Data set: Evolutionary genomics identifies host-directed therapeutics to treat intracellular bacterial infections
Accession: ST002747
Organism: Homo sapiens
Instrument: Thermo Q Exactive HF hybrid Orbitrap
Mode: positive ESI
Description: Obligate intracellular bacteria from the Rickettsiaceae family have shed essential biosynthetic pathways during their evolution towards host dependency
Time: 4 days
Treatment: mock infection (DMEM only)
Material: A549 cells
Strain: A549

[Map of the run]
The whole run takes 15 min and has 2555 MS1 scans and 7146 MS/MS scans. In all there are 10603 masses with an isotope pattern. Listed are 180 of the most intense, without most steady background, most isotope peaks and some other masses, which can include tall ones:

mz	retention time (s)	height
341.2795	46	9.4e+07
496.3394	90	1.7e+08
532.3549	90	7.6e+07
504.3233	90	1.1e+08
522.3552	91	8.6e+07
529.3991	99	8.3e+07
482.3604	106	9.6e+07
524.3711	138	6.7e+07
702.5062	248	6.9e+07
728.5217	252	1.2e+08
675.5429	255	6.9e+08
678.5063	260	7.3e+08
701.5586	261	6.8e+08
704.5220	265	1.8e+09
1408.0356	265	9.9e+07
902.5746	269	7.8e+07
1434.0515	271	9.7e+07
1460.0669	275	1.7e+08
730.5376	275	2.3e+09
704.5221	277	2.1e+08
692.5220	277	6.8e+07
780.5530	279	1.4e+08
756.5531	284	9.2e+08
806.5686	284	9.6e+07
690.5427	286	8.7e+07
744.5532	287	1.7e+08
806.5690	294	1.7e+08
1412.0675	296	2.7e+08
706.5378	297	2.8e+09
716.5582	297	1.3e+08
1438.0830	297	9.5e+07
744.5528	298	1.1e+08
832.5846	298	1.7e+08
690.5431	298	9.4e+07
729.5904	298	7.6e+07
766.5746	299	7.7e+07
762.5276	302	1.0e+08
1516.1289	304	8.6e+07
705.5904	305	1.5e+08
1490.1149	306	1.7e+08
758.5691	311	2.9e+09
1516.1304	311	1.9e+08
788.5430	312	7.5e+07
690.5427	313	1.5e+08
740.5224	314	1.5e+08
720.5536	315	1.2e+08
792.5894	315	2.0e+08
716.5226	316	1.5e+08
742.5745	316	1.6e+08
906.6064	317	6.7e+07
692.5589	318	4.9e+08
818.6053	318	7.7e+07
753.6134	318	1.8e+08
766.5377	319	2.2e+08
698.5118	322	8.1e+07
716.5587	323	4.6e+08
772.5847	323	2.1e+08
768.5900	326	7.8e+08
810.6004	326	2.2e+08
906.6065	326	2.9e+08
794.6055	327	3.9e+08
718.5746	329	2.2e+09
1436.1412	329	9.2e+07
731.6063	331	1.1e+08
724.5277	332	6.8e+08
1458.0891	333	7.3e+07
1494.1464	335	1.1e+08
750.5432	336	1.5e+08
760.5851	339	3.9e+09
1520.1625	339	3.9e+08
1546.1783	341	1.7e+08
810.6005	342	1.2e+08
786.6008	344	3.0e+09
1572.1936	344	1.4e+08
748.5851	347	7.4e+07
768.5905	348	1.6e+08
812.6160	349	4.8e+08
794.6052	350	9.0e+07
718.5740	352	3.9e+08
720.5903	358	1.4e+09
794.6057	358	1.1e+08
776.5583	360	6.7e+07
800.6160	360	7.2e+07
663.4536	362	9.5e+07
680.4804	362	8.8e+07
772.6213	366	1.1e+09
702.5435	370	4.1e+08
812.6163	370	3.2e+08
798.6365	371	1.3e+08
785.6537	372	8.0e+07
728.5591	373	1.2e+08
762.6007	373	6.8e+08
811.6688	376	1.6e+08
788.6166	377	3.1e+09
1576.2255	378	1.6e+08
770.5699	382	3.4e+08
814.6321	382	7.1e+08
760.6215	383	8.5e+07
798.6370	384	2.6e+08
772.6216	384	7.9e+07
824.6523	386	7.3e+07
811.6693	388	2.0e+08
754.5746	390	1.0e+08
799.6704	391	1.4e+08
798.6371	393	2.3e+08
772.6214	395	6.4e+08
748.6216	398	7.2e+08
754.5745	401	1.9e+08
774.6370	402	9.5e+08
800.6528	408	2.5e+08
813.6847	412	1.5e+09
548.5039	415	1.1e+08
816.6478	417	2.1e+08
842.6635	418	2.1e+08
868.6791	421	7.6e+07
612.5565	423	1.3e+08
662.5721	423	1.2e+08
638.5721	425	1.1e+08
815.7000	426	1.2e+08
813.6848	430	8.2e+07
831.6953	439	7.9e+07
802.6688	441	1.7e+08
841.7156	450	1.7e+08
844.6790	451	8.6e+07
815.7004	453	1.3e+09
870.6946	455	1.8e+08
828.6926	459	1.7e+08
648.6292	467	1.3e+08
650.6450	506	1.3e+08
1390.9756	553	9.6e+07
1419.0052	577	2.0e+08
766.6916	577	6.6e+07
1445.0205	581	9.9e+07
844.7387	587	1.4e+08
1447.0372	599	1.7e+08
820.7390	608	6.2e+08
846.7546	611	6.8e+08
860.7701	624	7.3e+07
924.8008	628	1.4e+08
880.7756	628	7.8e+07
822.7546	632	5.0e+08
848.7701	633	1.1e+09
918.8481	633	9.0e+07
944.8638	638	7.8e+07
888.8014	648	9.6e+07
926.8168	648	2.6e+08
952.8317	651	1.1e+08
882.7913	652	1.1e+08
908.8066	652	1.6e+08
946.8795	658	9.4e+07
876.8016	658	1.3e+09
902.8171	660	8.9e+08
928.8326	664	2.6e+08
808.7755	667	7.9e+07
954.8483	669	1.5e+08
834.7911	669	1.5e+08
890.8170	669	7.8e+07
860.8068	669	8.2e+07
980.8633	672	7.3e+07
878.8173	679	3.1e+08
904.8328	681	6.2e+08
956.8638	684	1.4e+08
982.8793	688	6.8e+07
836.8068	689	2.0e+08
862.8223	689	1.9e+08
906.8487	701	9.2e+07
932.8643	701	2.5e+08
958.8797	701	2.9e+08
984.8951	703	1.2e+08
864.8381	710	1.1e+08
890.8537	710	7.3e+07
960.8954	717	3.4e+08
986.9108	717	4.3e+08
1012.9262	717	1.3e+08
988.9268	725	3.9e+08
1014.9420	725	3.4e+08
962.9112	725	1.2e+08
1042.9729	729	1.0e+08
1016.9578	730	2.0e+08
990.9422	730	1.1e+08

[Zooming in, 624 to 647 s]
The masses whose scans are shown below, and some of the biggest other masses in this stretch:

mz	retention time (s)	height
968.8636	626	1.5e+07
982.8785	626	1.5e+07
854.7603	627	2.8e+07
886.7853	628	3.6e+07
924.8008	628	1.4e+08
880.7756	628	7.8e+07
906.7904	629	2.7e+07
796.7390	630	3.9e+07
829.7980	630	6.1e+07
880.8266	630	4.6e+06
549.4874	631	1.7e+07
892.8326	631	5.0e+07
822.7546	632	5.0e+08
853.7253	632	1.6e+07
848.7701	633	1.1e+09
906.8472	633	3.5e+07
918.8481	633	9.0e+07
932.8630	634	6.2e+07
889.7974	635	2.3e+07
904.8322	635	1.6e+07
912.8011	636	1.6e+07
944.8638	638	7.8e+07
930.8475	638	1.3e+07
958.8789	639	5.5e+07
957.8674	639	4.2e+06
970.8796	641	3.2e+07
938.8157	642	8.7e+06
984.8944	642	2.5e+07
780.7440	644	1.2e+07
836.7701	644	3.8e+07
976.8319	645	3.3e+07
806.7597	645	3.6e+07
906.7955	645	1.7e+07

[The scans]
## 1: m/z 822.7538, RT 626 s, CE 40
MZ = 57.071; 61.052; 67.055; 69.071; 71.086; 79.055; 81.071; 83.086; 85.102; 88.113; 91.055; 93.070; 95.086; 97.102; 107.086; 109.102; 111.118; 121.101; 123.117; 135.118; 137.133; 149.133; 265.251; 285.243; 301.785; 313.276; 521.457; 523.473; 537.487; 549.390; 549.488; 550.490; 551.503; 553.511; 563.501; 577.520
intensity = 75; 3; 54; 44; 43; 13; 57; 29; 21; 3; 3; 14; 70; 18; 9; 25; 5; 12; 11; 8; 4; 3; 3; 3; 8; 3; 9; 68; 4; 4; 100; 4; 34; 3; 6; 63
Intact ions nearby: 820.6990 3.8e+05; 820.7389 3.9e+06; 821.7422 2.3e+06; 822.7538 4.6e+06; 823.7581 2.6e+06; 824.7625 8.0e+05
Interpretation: [M+NH4]+ of TG 48:1, C51H96O6 (rule-based lipid annotation). Sum composition; the individual chains are not resolved.
Peak assignments: 57.071 C4H9+ | 67.055 C5H7+ | 69.071 C5H9+ | 71.086 C5H11+ | 79.055 C6H7+ | 81.071 C6H9+ | 83.086 C6H11+ | 85.102 C6H13+ | 93.070 C7H9+ | 95.086 C7H11+ | 97.102 C7H13+ | 107.086 C8H11+ | 109.102 C8H13+ | 111.118 C8H15+ | 121.101 C9H13+ | 123.117 C9H15+ | 135.118 C10H15+

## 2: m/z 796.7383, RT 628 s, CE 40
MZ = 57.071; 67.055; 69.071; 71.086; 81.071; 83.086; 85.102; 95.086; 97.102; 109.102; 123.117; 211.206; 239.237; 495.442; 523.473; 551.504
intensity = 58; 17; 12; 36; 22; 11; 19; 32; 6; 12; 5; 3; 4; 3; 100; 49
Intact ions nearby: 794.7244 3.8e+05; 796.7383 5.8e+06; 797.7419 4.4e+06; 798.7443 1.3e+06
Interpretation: Level 3: TG 46:0 | C49H94O6 | [M+NH4]+.
Peak assignments: 57.071 C4H9+ | 67.055 C5H7+ | 69.071 C5H9+ | 71.086 C5H11+ | 81.071 C6H9+ | 83.086 C6H11+ | 85.102 C6H13+ | 95.086 C7H11+ | 97.102 C7H13+ | 109.102 C8H13+ | 123.117 C9H15+

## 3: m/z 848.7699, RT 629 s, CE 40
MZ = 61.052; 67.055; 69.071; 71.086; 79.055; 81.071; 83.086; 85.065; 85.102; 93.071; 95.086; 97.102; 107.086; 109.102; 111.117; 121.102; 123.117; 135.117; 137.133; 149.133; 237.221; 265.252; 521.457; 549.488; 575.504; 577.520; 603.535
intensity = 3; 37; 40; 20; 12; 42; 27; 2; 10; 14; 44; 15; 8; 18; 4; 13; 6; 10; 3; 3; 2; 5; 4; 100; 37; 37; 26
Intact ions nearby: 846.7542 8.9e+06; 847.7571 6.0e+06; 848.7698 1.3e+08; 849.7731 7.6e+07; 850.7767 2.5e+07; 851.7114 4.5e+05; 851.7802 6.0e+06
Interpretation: [M+NH4]+ of TG 50:2, C53H98O6 (rule-based lipid annotation). Sum composition; the individual chains are not resolved.
Peak assignments: 67.055 C5H7+ | 69.071 C5H9+ | 71.086 C5H11+ | 79.055 C6H7+ | 81.071 C6H9+ | 83.086 C6H11+ | 85.102 C6H13+ | 93.071 C7H9+ | 95.086 C7H11+ | 97.102 C7H13+ | 107.086 C8H11+ | 109.102 C8H13+ | 121.102 C9H13+ | 123.117 C9H15+ | 135.117 C10H15+

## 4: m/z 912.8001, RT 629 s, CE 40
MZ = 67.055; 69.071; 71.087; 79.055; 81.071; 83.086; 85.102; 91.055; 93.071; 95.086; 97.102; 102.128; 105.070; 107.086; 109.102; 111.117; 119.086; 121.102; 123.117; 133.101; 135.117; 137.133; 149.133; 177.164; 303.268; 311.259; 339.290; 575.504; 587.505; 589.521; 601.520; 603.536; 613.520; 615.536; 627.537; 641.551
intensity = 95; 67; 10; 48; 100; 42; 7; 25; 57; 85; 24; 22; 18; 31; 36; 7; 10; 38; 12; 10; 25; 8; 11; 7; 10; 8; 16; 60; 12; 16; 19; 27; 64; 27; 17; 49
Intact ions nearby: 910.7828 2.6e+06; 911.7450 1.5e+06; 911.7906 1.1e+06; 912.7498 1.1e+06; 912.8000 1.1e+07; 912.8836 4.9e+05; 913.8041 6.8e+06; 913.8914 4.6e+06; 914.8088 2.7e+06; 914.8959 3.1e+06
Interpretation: Composition C58H106NO6+; not identified further. Likely class: Glycerolipids.
Peak assignments: 67.055 C5H7+ | 69.071 C5H9+ | 71.087 C5H11+ | 79.055 C6H7+ | 81.071 C6H9+ | 83.086 C6H11+ | 85.102 C6H13+ | 91.055 C7H7+ | 93.071 C7H9+ | 95.086 C7H11+ | 97.102 C7H13+ | 105.070 C8H9+ | 107.086 C8H11+ | 109.102 C8H13+ | 111.117 C8H15+ | 119.086 C9H11+ | 121.102 C9H13+ | 123.117 C9H15+ | 133.101 C10H13+ | 135.117 C10H15+ | 137.133 C10H17+ | 149.133 C11H17+ | 177.164 C13H21+ | 311.259 C19H35O3+ | 587.505 C38H67O4+ | 589.521 C38H69O4+ | 627.537 C41H71O4+

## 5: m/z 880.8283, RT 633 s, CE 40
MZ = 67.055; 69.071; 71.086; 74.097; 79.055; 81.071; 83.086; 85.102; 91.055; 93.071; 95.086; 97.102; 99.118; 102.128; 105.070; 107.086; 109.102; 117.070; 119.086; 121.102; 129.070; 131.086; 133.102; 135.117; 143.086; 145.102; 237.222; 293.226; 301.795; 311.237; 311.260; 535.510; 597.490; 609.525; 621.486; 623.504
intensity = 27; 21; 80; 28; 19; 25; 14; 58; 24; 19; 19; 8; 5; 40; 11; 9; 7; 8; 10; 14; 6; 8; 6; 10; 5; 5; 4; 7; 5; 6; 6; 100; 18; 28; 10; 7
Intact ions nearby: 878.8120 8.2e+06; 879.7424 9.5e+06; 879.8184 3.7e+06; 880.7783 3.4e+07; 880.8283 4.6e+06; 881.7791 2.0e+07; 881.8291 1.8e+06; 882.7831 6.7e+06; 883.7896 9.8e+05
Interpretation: Fragments with one fitting formula: 135.117 C10H15+, 133.102 C10H13+, 131.086 C10H11+, 121.102 C9H13+, 119.086 C9H11+, 117.070 C9H9+, 109.102 C8H13+, 107.086 C8H11+, 105.070 C8H9+, 102.128 C6H16N+, 99.118 C7H15+, 97.102 C7H13+, 95.086 C7H11+, 93.071 C7H9+, 91.055 C7H7+, 85.102 C6H13+, 83.086 C6H11+, 81.071 C6H9+, 79.055 C6H7+, 74.097 C4H12N+, 71.086 C5H11+, 69.071 C5H9+, 67.055 C5H7+. Commonly read as 91.055 (benzyl or tropylium), though other structures fit. The spectrum may be mixed.

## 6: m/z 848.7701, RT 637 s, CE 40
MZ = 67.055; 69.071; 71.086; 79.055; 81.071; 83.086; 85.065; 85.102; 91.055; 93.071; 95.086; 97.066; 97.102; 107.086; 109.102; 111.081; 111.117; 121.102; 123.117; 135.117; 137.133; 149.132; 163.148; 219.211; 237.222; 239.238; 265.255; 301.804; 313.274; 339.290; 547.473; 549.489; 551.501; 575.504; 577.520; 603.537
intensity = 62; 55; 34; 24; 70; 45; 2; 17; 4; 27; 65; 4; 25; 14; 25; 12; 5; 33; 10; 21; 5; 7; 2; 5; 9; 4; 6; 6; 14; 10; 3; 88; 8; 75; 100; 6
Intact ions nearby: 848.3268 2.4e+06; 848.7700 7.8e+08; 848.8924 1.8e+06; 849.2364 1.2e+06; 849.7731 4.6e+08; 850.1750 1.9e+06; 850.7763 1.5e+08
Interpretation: Lipid: TG 50:2 (C53H98O6, [M+NH4]+).
Peak assignments: 67.055 C5H7+ | 69.071 C5H9+ | 71.086 C5H11+ | 79.055 C6H7+ | 81.071 C6H9+ | 83.086 C6H11+ | 85.102 C6H13+ | 91.055 C7H7+ | 93.071 C7H9+ | 95.086 C7H11+ | 97.102 C7H13+ | 107.086 C8H11+ | 109.102 C8H13+ | 111.081 C7H11O+ | 111.117 C8H15+ | 121.102 C9H13+ | 123.117 C9H15+ | 135.117 C10H15+ | 137.133 C10H17+ | 219.211 C16H27+ | 237.222 C16H29O+ | 265.255 C18H33O+ | 339.290 C21H39O3+ | 603.537 C39H71O4+

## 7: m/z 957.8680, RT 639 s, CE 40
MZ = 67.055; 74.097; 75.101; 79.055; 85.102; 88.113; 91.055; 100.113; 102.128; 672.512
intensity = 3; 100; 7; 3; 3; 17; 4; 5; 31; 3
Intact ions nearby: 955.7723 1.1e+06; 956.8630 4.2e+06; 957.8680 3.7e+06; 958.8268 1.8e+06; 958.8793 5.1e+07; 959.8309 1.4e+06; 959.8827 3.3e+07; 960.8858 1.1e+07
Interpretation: Best ion formula, uncertain: C61H114NO6+. The selected precursor is its M+1 isotope peak.

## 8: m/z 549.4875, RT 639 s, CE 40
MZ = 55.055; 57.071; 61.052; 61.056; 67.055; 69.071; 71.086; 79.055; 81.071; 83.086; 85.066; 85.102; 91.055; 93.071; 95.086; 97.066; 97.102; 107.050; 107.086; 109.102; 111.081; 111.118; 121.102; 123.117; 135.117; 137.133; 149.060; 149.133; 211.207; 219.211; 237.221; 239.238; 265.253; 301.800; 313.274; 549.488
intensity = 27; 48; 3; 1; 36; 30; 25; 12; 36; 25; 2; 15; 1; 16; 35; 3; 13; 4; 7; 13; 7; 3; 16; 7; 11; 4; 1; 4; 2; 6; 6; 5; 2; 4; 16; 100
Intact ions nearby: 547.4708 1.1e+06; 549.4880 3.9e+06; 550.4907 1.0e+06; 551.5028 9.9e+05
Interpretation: Composition C35H65O4+; not identified further.
Peak assignments: 55.055 C4H7+ | 57.071 C4H9+ | 67.055 C5H7+ | 69.071 C5H9+ | 71.086 C5H11+ | 79.055 C6H7+ | 81.071 C6H9+ | 83.086 C6H11+ | 85.102 C6H13+ | 93.071 C7H9+ | 95.086 C7H11+ | 97.066 C6H9O+ | 97.102 C7H13+ | 107.050 C7H7O+ | 107.086 C8H11+ | 109.102 C8H13+ | 111.081 C7H11O+ | 111.118 C8H15+ | 121.102 C9H13+ | 123.117 C9H15+ | 135.117 C10H15+ | 137.133 C10H17+ | 149.133 C11H17+ | 211.207 C14H27O+ | 219.211 C16H27+ | 239.238 C16H31O+ | 549.488 C35H65O4+ (precursor)

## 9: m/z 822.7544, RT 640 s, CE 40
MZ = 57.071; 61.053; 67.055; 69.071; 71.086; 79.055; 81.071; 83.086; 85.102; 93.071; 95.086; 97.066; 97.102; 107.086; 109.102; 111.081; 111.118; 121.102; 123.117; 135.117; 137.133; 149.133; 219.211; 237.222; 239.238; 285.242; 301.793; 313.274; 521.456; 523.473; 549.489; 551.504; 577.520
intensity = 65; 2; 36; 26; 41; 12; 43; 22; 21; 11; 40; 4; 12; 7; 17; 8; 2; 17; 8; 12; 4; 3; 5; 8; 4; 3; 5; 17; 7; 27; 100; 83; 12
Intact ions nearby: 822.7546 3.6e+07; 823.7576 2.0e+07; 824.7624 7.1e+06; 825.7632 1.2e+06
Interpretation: triacylglycerol; TG 48:1; C51H96O6; [M+NH4]+. Only the total of carbons and double bonds is known.
Peak assignments: 57.071 C4H9+ | 67.055 C5H7+ | 69.071 C5H9+ | 71.086 C5H11+ | 79.055 C6H7+ | 81.071 C6H9+ | 83.086 C6H11+ | 85.102 C6H13+ | 93.071 C7H9+ | 95.086 C7H11+ | 97.102 C7H13+ | 107.086 C8H11+ | 109.102 C8H13+ | 111.081 C7H11O+ | 121.102 C9H13+ | 123.117 C9H15+ | 135.117 C10H15+ | 137.133 C10H17+ | 219.211 C16H27+ | 237.222 C16H29O+ | 577.520 C37H69O4+

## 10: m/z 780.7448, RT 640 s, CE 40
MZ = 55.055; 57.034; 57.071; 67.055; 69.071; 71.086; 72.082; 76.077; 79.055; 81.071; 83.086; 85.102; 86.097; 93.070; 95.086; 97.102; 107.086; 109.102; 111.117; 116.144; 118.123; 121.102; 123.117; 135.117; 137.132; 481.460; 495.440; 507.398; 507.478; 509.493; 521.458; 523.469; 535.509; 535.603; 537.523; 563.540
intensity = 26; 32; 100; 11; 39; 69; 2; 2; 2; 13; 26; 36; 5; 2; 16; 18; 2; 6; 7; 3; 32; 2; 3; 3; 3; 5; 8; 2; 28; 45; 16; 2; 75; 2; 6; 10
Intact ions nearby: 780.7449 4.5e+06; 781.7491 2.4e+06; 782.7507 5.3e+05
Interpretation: Composition C49H98NO5+; not identified further.
Peak assignments: 55.055 C4H7+ | 57.034 C3H5O+ | 57.071 C4H9+ | 67.055 C5H7+ | 69.071 C5H9+ | 71.086 C5H11+ | 81.071 C6H9+ | 83.086 C6H11+ | 85.102 C6H13+ | 95.086 C7H11+ | 97.102 C7H13+ | 109.102 C8H13+ | 111.117 C8H15+

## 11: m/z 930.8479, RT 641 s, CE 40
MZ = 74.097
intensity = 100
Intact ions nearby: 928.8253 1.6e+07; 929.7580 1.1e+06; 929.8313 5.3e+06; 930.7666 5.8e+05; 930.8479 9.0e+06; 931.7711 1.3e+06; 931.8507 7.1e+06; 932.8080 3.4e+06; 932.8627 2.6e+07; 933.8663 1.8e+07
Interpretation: Composition C59H112NO6+; not identified further.

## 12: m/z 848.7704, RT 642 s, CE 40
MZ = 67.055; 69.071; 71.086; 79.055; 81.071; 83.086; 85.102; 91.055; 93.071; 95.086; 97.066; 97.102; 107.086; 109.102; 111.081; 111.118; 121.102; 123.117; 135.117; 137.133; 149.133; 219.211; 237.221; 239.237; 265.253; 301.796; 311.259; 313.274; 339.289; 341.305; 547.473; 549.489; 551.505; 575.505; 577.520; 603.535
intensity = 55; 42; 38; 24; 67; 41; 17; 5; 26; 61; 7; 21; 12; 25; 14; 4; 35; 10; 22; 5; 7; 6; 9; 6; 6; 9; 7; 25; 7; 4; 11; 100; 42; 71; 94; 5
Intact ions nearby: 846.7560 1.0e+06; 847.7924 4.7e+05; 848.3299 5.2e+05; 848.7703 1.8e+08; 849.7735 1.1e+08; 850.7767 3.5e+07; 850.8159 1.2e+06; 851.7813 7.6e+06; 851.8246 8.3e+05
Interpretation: triacylglycerol; TG 50:2; C53H98O6; [M+NH4]+.
Peak assignments: 67.055 C5H7+ | 69.071 C5H9+ | 71.086 C5H11+ | 79.055 C6H7+ | 81.071 C6H9+ | 83.086 C6H11+ | 85.102 C6H13+ | 91.055 C7H7+ | 93.071 C7H9+ | 95.086 C7H11+ | 97.066 C6H9O+ | 97.102 C7H13+ | 107.086 C8H11+ | 109.102 C8H13+ | 111.081 C7H11O+ | 111.118 C8H15+ | 121.102 C9H13+ | 123.117 C9H15+ | 135.117 C10H15+ | 137.133 C10H17+ | 149.133 C11H17+ | 219.211 C16H27+ | 551.505 C35H67O4+ | 575.505 C37H67O4+ | 577.520 C37H69O4+

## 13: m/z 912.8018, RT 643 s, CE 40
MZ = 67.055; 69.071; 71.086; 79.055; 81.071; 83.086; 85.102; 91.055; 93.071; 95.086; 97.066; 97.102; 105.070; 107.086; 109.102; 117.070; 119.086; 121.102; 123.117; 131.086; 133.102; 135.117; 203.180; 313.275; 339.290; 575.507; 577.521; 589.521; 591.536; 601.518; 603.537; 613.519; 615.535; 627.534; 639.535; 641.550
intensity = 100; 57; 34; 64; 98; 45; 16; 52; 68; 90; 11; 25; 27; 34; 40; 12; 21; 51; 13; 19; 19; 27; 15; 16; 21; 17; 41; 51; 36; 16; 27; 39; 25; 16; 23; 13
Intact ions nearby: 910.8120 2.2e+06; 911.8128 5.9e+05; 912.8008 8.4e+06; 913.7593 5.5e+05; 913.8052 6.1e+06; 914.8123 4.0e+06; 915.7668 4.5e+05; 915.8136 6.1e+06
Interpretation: Level 3: TG 55:5 | C58H102O6 | [M+NH4]+. Sum composition; the individual chains are not resolved.
Peak assignments: 67.055 C5H7+ | 69.071 C5H9+ | 71.086 C5H11+ | 79.055 C6H7+ | 81.071 C6H9+ | 83.086 C6H11+ | 85.102 C6H13+ | 91.055 C7H7+ | 93.071 C7H9+ | 95.086 C7H11+ | 97.066 C6H9O+ | 97.102 C7H13+ | 105.070 C8H9+ | 107.086 C8H11+ | 109.102 C8H13+ | 117.070 C9H9+ | 119.086 C9H11+ | 121.102 C9H13+ | 123.117 C9H15+ | 131.086 C10H11+ | 133.102 C10H13+ | 135.117 C10H15+ | 203.180 C15H23+ | 313.275 C19H37O3+ | 575.507 C37H67O4+ | 577.521 C37H69O4+ | 589.521 C38H69O4+ | 603.537 C39H71O4+

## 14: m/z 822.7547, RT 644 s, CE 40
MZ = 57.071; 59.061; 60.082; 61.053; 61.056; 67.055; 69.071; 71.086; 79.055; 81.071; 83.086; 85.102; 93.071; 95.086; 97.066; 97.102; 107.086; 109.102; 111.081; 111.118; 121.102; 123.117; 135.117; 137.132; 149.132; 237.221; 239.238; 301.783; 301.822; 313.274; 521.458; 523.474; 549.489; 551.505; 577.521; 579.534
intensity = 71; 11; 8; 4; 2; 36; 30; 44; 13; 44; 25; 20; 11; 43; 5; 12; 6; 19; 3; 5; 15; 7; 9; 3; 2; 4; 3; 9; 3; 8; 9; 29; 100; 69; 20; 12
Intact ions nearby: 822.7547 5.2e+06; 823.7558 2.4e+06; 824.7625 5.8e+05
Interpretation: [M+NH4]+ of TG 48:1, C51H96O6 (rule-based lipid annotation). Sum composition; the individual chains are not resolved.
Peak assignments: 57.071 C4H9+ | 67.055 C5H7+ | 69.071 C5H9+ | 71.086 C5H11+ | 79.055 C6H7+ | 81.071 C6H9+ | 83.086 C6H11+ | 85.102 C6H13+ | 93.071 C7H9+ | 95.086 C7H11+ | 97.066 C6H9O+ | 97.102 C7H13+ | 107.086 C8H11+ | 109.102 C8H13+ | 111.118 C8H15+ | 121.102 C9H13+ | 123.117 C9H15+ | 135.117 C10H15+ | 521.458 C33H61O4+ | 523.474 C33H63O4+ | 549.489 C35H65O4+ | 551.505 C35H67O4+ | 577.521 C37H69O4+

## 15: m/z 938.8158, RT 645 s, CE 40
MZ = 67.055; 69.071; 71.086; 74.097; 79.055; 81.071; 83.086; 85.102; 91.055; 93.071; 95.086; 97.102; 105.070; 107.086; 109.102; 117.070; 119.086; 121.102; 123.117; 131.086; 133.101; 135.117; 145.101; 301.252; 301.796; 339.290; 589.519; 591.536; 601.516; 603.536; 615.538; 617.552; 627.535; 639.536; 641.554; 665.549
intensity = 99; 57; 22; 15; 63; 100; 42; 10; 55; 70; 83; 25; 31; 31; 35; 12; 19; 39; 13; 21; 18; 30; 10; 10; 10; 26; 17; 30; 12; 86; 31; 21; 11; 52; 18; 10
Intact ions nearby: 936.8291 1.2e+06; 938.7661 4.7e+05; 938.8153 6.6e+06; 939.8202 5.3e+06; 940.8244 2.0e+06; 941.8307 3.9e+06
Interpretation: Composition C60H108NO6+; not identified further.
Peak assignments: 67.055 C5H7+ | 69.071 C5H9+ | 71.086 C5H11+ | 79.055 C6H7+ | 81.071 C6H9+ | 83.086 C6H11+ | 85.102 C6H13+ | 91.055 C7H7+ | 93.071 C7H9+ | 95.086 C7H11+ | 97.102 C7H13+ | 105.070 C8H9+ | 107.086 C8H11+ | 109.102 C8H13+ | 117.070 C9H9+ | 119.086 C9H11+ | 121.102 C9H13+ | 123.117 C9H15+ | 131.086 C10H11+ | 133.101 C10H13+ | 135.117 C10H15+ | 145.101 C11H13+ | 615.538 C40H71O4+ | 617.552 C40H73O4+ | 641.554 C42H73O4+

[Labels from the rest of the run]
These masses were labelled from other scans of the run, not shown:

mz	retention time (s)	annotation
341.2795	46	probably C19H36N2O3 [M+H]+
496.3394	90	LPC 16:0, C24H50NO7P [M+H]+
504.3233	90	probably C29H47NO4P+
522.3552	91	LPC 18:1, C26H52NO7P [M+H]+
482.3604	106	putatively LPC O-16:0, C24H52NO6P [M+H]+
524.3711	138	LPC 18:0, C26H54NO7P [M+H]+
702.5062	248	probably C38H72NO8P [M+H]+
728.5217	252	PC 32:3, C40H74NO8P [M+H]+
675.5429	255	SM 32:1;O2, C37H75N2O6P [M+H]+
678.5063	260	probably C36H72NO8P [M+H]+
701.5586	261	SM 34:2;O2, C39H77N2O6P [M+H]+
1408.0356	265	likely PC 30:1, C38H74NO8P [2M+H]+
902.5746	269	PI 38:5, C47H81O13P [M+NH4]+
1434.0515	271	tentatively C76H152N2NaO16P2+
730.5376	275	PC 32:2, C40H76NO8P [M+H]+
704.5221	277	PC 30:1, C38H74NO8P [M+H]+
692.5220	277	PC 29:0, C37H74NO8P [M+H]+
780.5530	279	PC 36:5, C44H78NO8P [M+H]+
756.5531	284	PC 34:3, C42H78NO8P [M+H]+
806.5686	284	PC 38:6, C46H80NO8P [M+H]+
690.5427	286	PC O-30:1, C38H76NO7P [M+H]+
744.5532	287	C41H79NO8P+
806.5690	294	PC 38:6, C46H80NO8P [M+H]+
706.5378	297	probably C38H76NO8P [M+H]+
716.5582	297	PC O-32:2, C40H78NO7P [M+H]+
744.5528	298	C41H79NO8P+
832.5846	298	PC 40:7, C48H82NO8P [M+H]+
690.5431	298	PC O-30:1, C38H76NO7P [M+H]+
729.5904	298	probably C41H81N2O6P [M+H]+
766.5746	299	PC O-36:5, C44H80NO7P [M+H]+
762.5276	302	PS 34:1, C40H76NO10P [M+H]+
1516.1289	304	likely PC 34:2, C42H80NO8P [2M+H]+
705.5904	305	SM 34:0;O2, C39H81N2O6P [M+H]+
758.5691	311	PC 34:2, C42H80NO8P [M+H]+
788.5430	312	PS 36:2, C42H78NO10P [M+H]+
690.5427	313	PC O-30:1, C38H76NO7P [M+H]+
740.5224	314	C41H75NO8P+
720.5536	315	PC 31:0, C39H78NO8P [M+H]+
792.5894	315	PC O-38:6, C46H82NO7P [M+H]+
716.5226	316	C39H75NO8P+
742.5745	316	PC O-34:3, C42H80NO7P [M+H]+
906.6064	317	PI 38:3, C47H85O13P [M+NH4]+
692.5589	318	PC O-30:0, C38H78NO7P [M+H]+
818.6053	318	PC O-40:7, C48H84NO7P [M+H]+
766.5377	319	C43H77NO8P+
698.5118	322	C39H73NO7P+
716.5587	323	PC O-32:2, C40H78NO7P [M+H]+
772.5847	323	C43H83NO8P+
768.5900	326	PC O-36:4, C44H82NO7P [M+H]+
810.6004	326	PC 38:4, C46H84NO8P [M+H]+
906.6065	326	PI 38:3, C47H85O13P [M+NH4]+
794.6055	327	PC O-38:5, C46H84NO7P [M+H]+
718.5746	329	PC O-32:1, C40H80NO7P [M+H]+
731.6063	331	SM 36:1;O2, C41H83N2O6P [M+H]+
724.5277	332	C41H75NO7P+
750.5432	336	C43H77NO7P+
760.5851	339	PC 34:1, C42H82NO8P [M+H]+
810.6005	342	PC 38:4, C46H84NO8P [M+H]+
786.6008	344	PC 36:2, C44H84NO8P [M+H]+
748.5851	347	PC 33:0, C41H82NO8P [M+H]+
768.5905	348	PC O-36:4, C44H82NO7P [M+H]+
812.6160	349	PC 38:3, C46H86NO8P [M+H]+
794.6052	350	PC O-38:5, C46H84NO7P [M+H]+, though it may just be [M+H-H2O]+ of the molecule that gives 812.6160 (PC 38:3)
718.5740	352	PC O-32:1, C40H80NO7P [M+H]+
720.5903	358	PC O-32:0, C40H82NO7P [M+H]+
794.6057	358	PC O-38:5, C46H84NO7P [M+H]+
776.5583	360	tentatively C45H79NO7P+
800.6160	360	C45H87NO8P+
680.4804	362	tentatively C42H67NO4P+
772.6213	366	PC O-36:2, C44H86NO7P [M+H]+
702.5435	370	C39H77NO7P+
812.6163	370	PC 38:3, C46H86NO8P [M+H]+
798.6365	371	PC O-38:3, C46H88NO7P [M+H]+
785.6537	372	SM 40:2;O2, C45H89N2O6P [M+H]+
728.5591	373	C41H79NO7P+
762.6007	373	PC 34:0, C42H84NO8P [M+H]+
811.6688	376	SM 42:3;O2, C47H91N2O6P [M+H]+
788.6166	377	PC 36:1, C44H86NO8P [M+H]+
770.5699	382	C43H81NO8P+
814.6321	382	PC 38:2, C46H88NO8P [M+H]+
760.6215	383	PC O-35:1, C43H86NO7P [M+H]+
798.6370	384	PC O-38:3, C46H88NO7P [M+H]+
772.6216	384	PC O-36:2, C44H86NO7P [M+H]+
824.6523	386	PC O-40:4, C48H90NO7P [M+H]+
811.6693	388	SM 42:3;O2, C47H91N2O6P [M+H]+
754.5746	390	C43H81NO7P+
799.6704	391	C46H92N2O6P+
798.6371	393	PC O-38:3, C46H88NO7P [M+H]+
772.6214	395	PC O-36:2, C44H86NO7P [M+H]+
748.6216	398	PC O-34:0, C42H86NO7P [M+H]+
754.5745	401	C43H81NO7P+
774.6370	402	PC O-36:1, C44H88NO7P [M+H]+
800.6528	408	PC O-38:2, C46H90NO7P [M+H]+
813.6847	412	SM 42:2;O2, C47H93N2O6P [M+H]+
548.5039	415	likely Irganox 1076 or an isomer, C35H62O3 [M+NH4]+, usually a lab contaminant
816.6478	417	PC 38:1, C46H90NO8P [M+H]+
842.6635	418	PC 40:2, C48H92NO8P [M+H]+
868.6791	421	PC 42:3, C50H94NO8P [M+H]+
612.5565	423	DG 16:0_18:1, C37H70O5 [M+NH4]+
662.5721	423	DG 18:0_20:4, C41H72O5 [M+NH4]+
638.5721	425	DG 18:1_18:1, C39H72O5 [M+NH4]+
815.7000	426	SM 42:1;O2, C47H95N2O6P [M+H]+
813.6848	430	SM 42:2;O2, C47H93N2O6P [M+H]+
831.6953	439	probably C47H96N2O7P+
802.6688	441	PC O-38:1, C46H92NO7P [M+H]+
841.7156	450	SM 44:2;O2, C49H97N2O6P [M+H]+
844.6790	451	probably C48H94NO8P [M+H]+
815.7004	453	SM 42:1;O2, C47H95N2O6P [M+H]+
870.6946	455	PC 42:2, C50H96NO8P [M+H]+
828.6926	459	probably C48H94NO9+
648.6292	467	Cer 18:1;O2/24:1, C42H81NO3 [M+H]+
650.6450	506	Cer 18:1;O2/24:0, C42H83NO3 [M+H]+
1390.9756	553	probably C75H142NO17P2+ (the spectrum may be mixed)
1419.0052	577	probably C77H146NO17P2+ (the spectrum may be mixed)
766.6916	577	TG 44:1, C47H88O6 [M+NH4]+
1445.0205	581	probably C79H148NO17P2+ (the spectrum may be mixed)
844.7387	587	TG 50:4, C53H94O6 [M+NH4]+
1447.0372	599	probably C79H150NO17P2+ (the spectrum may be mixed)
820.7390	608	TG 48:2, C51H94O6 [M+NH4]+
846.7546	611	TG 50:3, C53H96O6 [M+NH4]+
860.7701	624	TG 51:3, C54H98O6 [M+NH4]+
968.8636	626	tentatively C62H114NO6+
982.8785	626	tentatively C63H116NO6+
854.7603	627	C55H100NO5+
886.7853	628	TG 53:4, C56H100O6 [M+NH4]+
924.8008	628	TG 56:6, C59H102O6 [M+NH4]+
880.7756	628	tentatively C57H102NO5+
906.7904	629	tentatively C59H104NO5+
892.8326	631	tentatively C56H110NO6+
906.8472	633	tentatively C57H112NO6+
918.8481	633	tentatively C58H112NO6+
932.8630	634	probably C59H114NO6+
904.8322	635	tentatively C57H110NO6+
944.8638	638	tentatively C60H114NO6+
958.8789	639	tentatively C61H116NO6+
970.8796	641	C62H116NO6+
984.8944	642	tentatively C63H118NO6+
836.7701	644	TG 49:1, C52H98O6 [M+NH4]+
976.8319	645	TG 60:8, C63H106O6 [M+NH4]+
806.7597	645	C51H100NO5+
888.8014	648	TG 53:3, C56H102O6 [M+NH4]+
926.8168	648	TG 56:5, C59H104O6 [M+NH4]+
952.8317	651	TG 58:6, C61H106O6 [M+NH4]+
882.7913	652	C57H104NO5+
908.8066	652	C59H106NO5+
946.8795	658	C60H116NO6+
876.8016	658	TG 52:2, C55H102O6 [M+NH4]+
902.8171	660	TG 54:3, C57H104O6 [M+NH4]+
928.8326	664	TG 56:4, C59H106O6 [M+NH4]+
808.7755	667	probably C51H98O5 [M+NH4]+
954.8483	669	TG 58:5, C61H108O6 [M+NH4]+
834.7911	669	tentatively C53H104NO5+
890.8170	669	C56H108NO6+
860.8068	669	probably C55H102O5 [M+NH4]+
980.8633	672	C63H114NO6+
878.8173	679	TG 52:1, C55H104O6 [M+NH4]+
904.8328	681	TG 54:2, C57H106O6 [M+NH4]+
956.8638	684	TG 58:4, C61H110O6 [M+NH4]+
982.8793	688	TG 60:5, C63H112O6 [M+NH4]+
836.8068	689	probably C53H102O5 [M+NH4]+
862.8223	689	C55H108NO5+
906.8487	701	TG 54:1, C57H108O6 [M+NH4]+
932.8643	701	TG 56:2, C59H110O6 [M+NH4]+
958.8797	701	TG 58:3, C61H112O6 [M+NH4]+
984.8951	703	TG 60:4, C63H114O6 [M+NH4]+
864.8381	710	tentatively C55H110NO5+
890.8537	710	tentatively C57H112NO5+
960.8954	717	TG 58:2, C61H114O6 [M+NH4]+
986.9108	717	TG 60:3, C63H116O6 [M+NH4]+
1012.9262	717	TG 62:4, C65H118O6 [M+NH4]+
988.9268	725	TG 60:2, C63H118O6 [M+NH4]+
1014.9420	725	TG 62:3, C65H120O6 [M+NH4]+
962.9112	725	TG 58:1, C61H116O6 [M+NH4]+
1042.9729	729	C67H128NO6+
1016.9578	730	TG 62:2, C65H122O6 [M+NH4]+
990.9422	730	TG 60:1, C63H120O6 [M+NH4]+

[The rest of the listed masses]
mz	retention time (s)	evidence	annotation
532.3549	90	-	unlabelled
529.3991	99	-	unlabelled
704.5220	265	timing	probably [M+H]+ of the molecule that gives 1408.0356 (likely PC 30:1)
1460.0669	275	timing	probably [2M+H]+ of the molecule that gives 730.5376 (PC 32:2)
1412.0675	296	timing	probably [2M+H]+ of the molecule that gives 706.5378 (C38H76NO8P)
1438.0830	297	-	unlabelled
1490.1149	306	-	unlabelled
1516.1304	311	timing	probably [2M+H]+ of the molecule that gives 758.5691 (PC 34:2)
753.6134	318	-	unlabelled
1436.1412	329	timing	probably [2M+H]+ of the molecule that gives 718.5746 (PC O-32:1)
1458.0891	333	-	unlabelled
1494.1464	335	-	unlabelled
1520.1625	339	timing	probably [2M+H]+ of the molecule that gives 760.5851 (PC 34:1)
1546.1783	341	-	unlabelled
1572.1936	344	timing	probably [2M+H]+ of the molecule that gives 786.6008 (PC 36:2)
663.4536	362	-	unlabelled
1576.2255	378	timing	probably [2M+H]+ of the molecule that gives 788.6166 (PC 36:1)
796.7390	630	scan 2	TG 46:0, C49H94O6 [M+NH4]+
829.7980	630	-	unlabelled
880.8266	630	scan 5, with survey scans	probably an isotope peak of 879.8188
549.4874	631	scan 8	C35H65O4+
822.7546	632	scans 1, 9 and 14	TG 48:1, C51H96O6 [M+NH4]+
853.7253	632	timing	probably [M+Na]+ of the molecule that gives 848.7701 (TG 50:2)
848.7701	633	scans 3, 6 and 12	TG 50:2, C53H98O6 [M+NH4]+
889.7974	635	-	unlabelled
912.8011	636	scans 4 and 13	TG 55:5, C58H102O6 [M+NH4]+
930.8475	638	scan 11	C59H112NO6+
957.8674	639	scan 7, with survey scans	probably an isotope peak of 956.8616
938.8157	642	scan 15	C60H108NO6+
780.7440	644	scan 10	C49H98NO5+
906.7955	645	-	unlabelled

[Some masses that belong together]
- At 265 s, 2 masses probably come from one molecule, likely PC 30:1 (C38H74NO8P): 1408.0356 [2M+H]+ and 704.5220 [M+H]+.
- At 275 s, 2 masses probably come from one molecule, PC 32:2 (C40H76NO8P): 730.5376 [M+H]+ and 1460.0669 [2M+H]+.
- At 297 s, 2 masses probably come from one molecule, C38H76NO8P: 706.5378 [M+H]+ and 1412.0675 [2M+H]+.
- At 311 s, 2 masses probably come from one molecule, PC 34:2 (C42H80NO8P): 758.5691 [M+H]+ and 1516.1304 [2M+H]+.
- At 329 s, 2 masses probably come from one molecule, PC O-32:1 (C40H80NO7P): 718.5746 [M+H]+ and 1436.1412 [2M+H]+.
- At 339 s, 2 masses probably come from one molecule, PC 34:1 (C42H82NO8P): 760.5851 [M+H]+ and 1520.1625 [2M+H]+.
- At 344 s, 2 masses probably come from one molecule, PC 36:2 (C44H84NO8P): 786.6008 [M+H]+ and 1572.1936 [2M+H]+.
- At 377 s, 2 masses probably come from one molecule, PC 36:1 (C44H86NO8P): 788.6166 [M+H]+ and 1576.2255 [2M+H]+.
- At 633 s, 2 masses probably come from one molecule, TG 50:2 (C53H98O6): 848.7701 [M+NH4]+ and 853.7253 [M+Na]+.